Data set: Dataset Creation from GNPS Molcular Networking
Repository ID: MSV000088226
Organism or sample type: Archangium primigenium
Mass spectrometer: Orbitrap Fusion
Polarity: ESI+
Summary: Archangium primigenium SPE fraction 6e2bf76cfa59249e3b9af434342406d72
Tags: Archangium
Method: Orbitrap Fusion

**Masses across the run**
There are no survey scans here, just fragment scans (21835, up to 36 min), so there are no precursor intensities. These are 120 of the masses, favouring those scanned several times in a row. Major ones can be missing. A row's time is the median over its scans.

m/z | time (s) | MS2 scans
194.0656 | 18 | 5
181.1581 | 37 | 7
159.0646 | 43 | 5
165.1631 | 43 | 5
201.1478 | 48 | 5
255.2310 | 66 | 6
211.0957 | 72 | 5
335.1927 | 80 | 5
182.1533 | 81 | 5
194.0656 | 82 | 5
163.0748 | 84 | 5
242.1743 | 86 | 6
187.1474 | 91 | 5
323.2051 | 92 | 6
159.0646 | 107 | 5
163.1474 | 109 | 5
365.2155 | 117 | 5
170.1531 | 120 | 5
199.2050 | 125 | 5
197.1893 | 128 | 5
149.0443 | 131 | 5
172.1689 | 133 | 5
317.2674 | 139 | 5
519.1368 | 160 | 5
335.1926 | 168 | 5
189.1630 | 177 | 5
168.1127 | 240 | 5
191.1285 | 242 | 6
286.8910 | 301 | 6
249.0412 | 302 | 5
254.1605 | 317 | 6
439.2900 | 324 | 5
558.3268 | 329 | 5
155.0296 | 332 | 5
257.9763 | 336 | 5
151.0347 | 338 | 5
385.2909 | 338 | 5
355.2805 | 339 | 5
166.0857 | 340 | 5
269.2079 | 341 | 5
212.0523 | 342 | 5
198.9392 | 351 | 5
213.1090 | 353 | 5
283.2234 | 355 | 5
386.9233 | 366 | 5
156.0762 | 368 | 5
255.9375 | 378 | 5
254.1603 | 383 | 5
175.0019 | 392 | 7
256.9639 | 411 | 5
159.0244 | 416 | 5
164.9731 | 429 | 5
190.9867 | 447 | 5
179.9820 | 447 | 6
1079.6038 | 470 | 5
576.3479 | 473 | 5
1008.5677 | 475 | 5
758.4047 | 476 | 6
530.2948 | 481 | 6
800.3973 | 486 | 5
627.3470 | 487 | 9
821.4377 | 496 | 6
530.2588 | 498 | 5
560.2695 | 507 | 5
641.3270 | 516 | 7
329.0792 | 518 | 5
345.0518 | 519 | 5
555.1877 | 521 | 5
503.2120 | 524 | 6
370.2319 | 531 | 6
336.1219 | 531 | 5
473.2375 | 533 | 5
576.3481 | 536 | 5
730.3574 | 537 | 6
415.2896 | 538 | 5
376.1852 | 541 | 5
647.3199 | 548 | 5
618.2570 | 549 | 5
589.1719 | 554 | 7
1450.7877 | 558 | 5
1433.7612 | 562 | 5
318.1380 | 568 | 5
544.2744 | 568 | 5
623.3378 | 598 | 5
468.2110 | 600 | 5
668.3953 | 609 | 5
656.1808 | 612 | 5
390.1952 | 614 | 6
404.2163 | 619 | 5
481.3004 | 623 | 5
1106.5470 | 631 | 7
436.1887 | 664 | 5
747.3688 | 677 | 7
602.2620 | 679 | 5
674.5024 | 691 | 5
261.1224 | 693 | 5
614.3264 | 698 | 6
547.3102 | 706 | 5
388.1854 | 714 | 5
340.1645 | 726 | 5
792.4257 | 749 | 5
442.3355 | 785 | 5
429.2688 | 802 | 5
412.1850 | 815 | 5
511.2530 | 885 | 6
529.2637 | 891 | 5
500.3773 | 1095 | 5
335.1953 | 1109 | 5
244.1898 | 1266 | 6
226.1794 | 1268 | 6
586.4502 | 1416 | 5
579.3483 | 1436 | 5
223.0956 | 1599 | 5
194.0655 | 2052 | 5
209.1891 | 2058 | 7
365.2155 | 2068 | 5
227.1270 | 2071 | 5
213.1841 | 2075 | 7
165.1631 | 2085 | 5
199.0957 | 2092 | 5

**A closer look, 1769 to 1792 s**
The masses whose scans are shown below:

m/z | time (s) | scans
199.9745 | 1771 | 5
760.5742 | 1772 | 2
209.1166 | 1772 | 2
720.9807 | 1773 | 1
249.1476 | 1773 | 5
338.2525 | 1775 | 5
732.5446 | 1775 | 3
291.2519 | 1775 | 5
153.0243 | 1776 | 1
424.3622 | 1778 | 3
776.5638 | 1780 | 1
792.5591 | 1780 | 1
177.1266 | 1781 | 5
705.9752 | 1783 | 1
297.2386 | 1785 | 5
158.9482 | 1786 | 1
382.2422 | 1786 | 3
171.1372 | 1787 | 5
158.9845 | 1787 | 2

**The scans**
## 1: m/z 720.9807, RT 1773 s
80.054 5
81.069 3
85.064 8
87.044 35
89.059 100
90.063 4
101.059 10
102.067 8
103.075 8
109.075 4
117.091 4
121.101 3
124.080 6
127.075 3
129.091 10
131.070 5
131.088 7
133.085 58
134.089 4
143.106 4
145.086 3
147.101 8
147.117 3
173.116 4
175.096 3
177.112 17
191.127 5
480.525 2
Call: Low-mass fragments fit 147.101 C7H15O3+, 133.085 C6H13O3+, 131.070 C6H11O3+, 129.091 C7H13O2+, 103.075 C5H11O2+, 101.059 C5H9O2+, 89.059 C4H9O2+, 87.044 C4H7O2+, 85.064 C5H9O+. Possible markers: 133.085 (polyethylene glycol unit), 89.059 (polyethylene glycol unit).

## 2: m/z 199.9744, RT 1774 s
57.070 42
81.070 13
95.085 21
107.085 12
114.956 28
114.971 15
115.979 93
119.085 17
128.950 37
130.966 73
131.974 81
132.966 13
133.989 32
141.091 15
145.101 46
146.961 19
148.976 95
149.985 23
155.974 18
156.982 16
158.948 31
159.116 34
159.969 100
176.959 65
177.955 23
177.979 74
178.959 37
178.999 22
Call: Reads as inorganic or metal-containing ion.

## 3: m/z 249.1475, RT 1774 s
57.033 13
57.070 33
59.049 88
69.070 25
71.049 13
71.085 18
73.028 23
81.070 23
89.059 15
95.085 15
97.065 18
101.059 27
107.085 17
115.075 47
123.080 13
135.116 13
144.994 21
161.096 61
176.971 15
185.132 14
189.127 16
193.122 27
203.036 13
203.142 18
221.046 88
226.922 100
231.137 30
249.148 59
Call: C15H21O3+; most likely C15H20O3 as [M+H]+. No structure assigned.
Peak assignments:
  57.033 C3H5O+
  57.070 C4H9+
  59.049 C3H7O+
  69.070 C5H9+
  71.049 C4H7O+
  71.085 C5H11+
  73.028 C3H5O2+
  81.070 C6H9+
  95.085 C7H11+
  97.065 C6H9O+
  101.059 C5H9O2+
  107.085 C8H11+
  115.075 C6H11O2+
  123.080 C8H11O+
  135.116 C10H15+
  161.096 C11H13O+
  185.132 C14H17+
  189.127 C13H17O+
  193.122 C12H17O2+
  203.142 C14H19O+
  231.137 C15H19O2+
  249.148 precursor

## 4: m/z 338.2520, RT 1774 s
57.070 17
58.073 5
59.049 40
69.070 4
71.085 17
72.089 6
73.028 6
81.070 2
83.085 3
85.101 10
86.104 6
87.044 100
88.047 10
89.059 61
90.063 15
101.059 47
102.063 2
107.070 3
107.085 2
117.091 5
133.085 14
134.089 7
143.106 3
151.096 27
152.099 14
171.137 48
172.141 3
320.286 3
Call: C16H36NO6+; most likely C16H32O6 as [M+NH4]+. No structure assigned.
Peak assignments:
  57.070 C4H9+
  59.049 C3H7O+
  71.085 C5H11+
  73.028 C3H5O2+
  85.101 C6H13+
  87.044 C4H7O2+
  89.059 C4H9O2+
  101.059 C5H9O2+
  117.091 C6H13O2+
  133.085 C6H13O3+
  151.096 C6H15O4+
  171.137 C10H19O2+

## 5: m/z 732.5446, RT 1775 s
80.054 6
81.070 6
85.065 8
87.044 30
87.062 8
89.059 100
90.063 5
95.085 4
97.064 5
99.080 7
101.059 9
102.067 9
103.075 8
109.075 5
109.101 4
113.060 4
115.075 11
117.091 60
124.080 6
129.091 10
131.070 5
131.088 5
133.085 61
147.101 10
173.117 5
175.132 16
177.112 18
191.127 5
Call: C36H78NO13+; most likely C36H74O13 as [M+NH4]+. No structure assigned.
Peak assignments:
  81.070 C6H9+
  85.065 C5H9O+
  87.044 C4H7O2+
  89.059 C4H9O2+
  97.064 C6H9O+
  99.080 C6H11O+
  101.059 C5H9O2+
  103.075 C5H11O2+
  109.101 C8H13+
  115.075 C6H11O2+
  117.091 C6H13O2+
  129.091 C7H13O2+
  131.070 C6H11O3+
  133.085 C6H13O3+
  147.101 C7H15O3+
  173.117 C9H17O3+
  175.132 C9H19O3+
  177.112 C8H17O4+
  191.127 C9H19O4+

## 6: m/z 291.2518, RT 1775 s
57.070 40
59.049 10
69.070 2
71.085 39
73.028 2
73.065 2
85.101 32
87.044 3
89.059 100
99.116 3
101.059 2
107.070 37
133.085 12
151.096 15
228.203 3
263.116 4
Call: Likely 2-[2-(2-decoxyethoxy)ethoxy]ethanol, CCCCCCCCCCOCCOCCOCCO or a close isomer (C16H34O4, [M+H]+).
Peak assignments:
  57.070 C4H9+
  59.049 C3H7O+
  71.085 C5H11+
  85.101 C6H13+
  107.070 C4H11O3+
  151.096 C6H15O4+

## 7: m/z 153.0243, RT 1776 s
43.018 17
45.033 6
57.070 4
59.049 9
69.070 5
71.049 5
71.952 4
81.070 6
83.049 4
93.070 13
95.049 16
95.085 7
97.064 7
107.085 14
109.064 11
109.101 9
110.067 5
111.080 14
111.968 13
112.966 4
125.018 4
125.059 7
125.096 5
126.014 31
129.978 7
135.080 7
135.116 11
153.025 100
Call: Precursor loses HCN to 126.014.

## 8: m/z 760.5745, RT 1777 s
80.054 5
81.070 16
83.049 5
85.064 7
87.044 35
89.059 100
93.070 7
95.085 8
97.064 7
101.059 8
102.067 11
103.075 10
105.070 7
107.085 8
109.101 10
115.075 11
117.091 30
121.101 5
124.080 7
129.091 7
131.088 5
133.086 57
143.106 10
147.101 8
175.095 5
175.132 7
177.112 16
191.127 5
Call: C38H82NO13+; most likely C38H78O13 as [M+NH4]+. No structure assigned.
Peak assignments:
  81.070 C6H9+
  83.049 C5H7O+
  85.064 C5H9O+
  87.044 C4H7O2+
  89.059 C4H9O2+
  93.070 C7H9+
  95.085 C7H11+
  97.064 C6H9O+
  101.059 C5H9O2+
  103.075 C5H11O2+
  105.070 C8H9+
  107.085 C8H11+
  109.101 C8H13+
  115.075 C6H11O2+
  117.091 C6H13O2+
  121.101 C9H13+
  129.091 C7H13O2+
  133.086 C6H13O3+
  143.106 C8H15O2+
  147.101 C7H15O3+
  175.095 C8H15O4+
  175.132 C9H19O3+
  177.112 C8H17O4+
  191.127 C9H19O4+

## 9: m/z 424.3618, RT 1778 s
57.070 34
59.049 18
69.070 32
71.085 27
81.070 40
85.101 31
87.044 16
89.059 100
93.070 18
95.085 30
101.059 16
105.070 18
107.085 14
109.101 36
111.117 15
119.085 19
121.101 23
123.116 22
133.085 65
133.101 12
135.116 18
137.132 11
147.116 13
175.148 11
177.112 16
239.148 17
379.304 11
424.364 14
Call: Likely Laureth-5, CCCCCCCCCCCCOCCOCCOCCOCCOCCO or a close isomer (C22H46O6, [M+NH4]+).
Candidates for C22H46O6 [M+NH4]+, with the chance of each:
  Laureth-5, CCCCCCCCCCCCOCCOCCOCCOCCOCCO, p=0.09
  CCCCCCCCCCC(C)OCCOCCOCCOCCOCCO, p=0.08
  CCCCCCCCCC(CC)OCCOCCOCCOCCOCCO, p=0.05
  something else, p=0.78
Peak assignments:
  57.070 C4H9+
  59.049 C3H7O+
  69.070 C5H9+
  71.085 C5H11+
  81.070 C6H9+
  85.101 C6H13+
  87.044 C4H7O2+
  93.070 C7H9+
  95.085 C7H11+
  101.059 C5H9O2+
  105.070 C8H9+
  107.085 C8H11+
  109.101 C8H13+
  111.117 C8H15+
  119.085 C9H11+
  121.101 C9H13+
  123.116 C9H15+
  133.101 C10H13+
  135.116 C10H15+
  137.132 C10H17+
  147.116 C11H15+
  175.148 C13H19+
  239.148 C10H23O6+
  379.304 C20H43O6+
  424.364 precursor

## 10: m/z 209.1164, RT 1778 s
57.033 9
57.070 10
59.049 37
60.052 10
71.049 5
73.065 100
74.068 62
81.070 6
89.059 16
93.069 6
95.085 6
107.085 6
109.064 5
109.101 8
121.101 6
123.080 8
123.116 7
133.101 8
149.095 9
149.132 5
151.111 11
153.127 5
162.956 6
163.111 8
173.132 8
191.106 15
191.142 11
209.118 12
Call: C12H17O3+; most likely C12H16O3 as [M+H]+. No structure assigned.
Peak assignments:
  57.033 C3H5O+
  57.070 C4H9+
  59.049 C3H7O+
  71.049 C4H7O+
  73.065 C4H9O+
  81.070 C6H9+
  93.069 C7H9+
  95.085 C7H11+
  107.085 C8H11+
  109.064 C7H9O+
  109.101 C8H13+
  121.101 C9H13+
  123.080 C8H11O+
  123.116 C9H15+
  133.101 C10H13+
  149.095 C10H13O+
  151.111 C10H15O+
  153.127 C10H17O+
  163.111 C11H15O+
  191.106 C12H15O2+
  209.118 precursor

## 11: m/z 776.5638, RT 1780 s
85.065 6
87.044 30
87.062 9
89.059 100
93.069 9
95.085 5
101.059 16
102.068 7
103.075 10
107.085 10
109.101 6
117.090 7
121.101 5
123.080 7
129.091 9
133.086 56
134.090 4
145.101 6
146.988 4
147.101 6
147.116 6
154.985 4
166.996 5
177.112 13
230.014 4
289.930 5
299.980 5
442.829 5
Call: Low-mass fragments fit 147.116 C11H15+, 147.101 C7H15O3+, 145.101 C11H13+, 133.086 C6H13O3+, 129.091 C7H13O2+, 123.080 C8H11O+, 121.101 C9H13+, 117.090 C6H13O2+, 109.101 C8H13+, 107.085 C8H11+, 103.075 C5H11O2+, 101.059 C5H9O2+, 95.085 C7H11+, 93.069 C7H9+, 89.059 C4H9O2+, 87.044 C4H7O2+, 85.065 C5H9O+. Possible markers: 133.086 (polyethylene glycol unit), 89.059 (polyethylene glycol unit).

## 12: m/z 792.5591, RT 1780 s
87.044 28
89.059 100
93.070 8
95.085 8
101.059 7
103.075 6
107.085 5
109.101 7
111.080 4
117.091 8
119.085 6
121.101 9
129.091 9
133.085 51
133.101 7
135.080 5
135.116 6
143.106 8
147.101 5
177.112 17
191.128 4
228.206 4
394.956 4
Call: Low-mass fragments fit 147.101 C7H15O3+, 143.106 C8H15O2+, 135.116 C10H15+, 133.101 C10H13+, 133.085 C6H13O3+, 129.091 C7H13O2+, 121.101 C9H13+, 119.085 C9H11+, 117.091 C6H13O2+, 109.101 C8H13+, 107.085 C8H11+, 103.075 C5H11O2+, 101.059 C5H9O2+, 95.085 C7H11+, 93.070 C7H9+, 89.059 C4H9O2+, 87.044 C4H7O2+. Possible markers: 133.085 (polyethylene glycol unit), 89.059 (polyethylene glycol unit).

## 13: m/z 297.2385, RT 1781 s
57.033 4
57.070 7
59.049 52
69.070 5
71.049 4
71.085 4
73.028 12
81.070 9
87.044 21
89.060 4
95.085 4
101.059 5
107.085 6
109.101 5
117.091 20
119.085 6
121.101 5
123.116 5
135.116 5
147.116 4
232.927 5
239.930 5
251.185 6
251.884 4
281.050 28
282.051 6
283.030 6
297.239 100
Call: [M+Na]+ of C16H34O3; a weak lead is 2-(2-dodecoxyethoxy)ethanol, CCCCCCCCCCCCOCCOCCO or something close to it. This ion alone may not settle the call.
Peak assignments:
  57.033 C3H5O+
  57.070 C4H9+
  59.049 C3H7O+
  69.070 C5H9+
  71.049 C4H7O+
  71.085 C5H11+
  73.028 C3H5O2+
  81.070 C6H9+
  87.044 C4H7O2+
  95.085 C7H11+
  101.059 C5H9O2+
  107.085 C8H11+
  109.101 C8H13+
  117.091 C6H13O2+
  121.101 C9H13+
  123.116 C9H15+
  135.116 C10H15+
  297.239 precursor

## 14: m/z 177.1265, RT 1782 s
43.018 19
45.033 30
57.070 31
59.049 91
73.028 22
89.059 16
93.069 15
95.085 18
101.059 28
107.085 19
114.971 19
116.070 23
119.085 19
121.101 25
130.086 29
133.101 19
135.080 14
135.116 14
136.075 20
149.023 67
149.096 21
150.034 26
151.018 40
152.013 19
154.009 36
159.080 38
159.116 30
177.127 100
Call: C12H17O+; most likely C12H16O as [M+H]+. No structure assigned.

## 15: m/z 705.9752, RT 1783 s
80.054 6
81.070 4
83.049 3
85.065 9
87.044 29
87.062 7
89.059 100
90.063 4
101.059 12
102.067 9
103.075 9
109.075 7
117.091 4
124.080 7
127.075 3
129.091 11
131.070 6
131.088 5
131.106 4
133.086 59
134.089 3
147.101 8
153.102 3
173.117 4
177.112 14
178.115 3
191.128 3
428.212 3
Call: Low-mass fragments fit 147.101 C7H15O3+, 133.086 C6H13O3+, 131.070 C6H11O3+, 129.091 C7H13O2+, 103.075 C5H11O2+, 101.059 C5H9O2+, 89.059 C4H9O2+, 87.044 C4H7O2+, 85.065 C5H9O+. Possible markers: 133.086 (polyethylene glycol unit), 89.059 (polyethylene glycol unit).

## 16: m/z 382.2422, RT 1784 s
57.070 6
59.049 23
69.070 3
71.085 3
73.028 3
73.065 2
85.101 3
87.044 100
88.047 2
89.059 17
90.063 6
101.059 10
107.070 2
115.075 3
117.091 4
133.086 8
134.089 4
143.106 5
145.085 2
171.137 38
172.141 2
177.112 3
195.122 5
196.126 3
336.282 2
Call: Ranked ion formulas (unconfirmed): C17H36NO8+, score 0.72. If right, neutral C17H32O8, [M+NH4]+. If C17H36NO8+: assigned ions: 195.122 C8H19O5+, 171.137 C10H19O2+, 143.106 C8H15O2+, 133.086 C6H13O3+, 117.091 C6H13O2+, 101.059 C5H9O2+, 89.059 C4H9O2+, 87.044 C4H7O2+, 59.049 C3H7O+, 57.070 C4H9+.

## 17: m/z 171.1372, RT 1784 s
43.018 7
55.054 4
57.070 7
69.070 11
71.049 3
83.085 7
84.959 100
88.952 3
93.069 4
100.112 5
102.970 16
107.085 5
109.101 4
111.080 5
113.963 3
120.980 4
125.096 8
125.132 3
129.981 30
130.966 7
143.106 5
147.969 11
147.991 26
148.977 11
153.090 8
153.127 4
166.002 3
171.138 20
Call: C10H19O2+; most likely C10H18O2 as [M+H]+. No structure assigned. Some main peaks are unassigned, so the spectrum may be mixed.

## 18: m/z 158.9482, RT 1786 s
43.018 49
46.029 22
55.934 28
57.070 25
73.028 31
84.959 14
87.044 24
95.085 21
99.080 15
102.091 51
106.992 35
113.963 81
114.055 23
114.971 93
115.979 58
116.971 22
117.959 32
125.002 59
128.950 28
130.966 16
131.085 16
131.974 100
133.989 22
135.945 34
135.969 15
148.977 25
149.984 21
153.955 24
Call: Likely iron adduct ion: FeC2H3N2O3+.

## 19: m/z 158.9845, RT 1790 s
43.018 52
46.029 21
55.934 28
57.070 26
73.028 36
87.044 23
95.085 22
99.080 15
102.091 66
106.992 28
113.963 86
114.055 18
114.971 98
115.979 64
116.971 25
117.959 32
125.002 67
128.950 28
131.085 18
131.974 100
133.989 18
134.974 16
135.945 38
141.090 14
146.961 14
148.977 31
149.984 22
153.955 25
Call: Likely iron adduct ion: FeC3H7N2O2+.

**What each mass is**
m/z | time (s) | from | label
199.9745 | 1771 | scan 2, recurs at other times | probably an inorganic or metal-containing ion (perhaps background, or a peak's tail)
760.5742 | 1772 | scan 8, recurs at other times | probably C38H78O13 [M+NH4]+ (perhaps background, or a peak's tail)
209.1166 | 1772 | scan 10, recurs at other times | probably C12H16O3 [M+H]+ (perhaps background, or a peak's tail)
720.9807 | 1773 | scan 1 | unassigned
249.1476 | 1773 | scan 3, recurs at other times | probably C15H20O3 [M+H]+ (perhaps background, or a peak's tail)
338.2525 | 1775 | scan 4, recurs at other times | probably C16H32O6 [M+NH4]+ (perhaps background, or a peak's tail)
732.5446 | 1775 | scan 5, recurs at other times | probably C36H74O13 [M+NH4]+ (perhaps background, or a peak's tail)
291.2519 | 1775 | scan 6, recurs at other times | likely 2-[2-(2-decoxyethoxy)ethoxy]ethanol or an isomer, C16H34O4 [M+H]+, usually a lab contaminant (perhaps background, or a peak's tail)
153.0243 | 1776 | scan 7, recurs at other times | unassigned (perhaps background, or a peak's tail)
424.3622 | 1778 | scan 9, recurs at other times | likely Laureth-5 or an isomer, C22H46O6 [M+NH4]+, usually a lab contaminant (perhaps background, or a peak's tail)
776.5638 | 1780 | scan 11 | unassigned
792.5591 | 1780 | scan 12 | unassigned
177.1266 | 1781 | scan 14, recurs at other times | probably C12H16O [M+H]+ (perhaps background, or a peak's tail)
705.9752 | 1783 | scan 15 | unassigned
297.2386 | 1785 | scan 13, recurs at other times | tentatively 2-(2-dodecoxyethoxy)ethanol or an isomer, C16H34O3 [M+Na]+, usually a lab contaminant (perhaps background, or a peak's tail)
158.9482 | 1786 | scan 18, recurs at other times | probably an iron adduct ion (perhaps background, or a peak's tail)
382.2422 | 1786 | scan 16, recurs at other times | unassigned (perhaps background, or a peak's tail)
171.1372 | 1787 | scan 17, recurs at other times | probably C10H18O2 [M+H]+ (the spectrum may be mixed) (perhaps background, or a peak's tail)
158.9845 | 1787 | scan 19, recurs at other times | probably an iron adduct ion (perhaps background, or a peak's tail)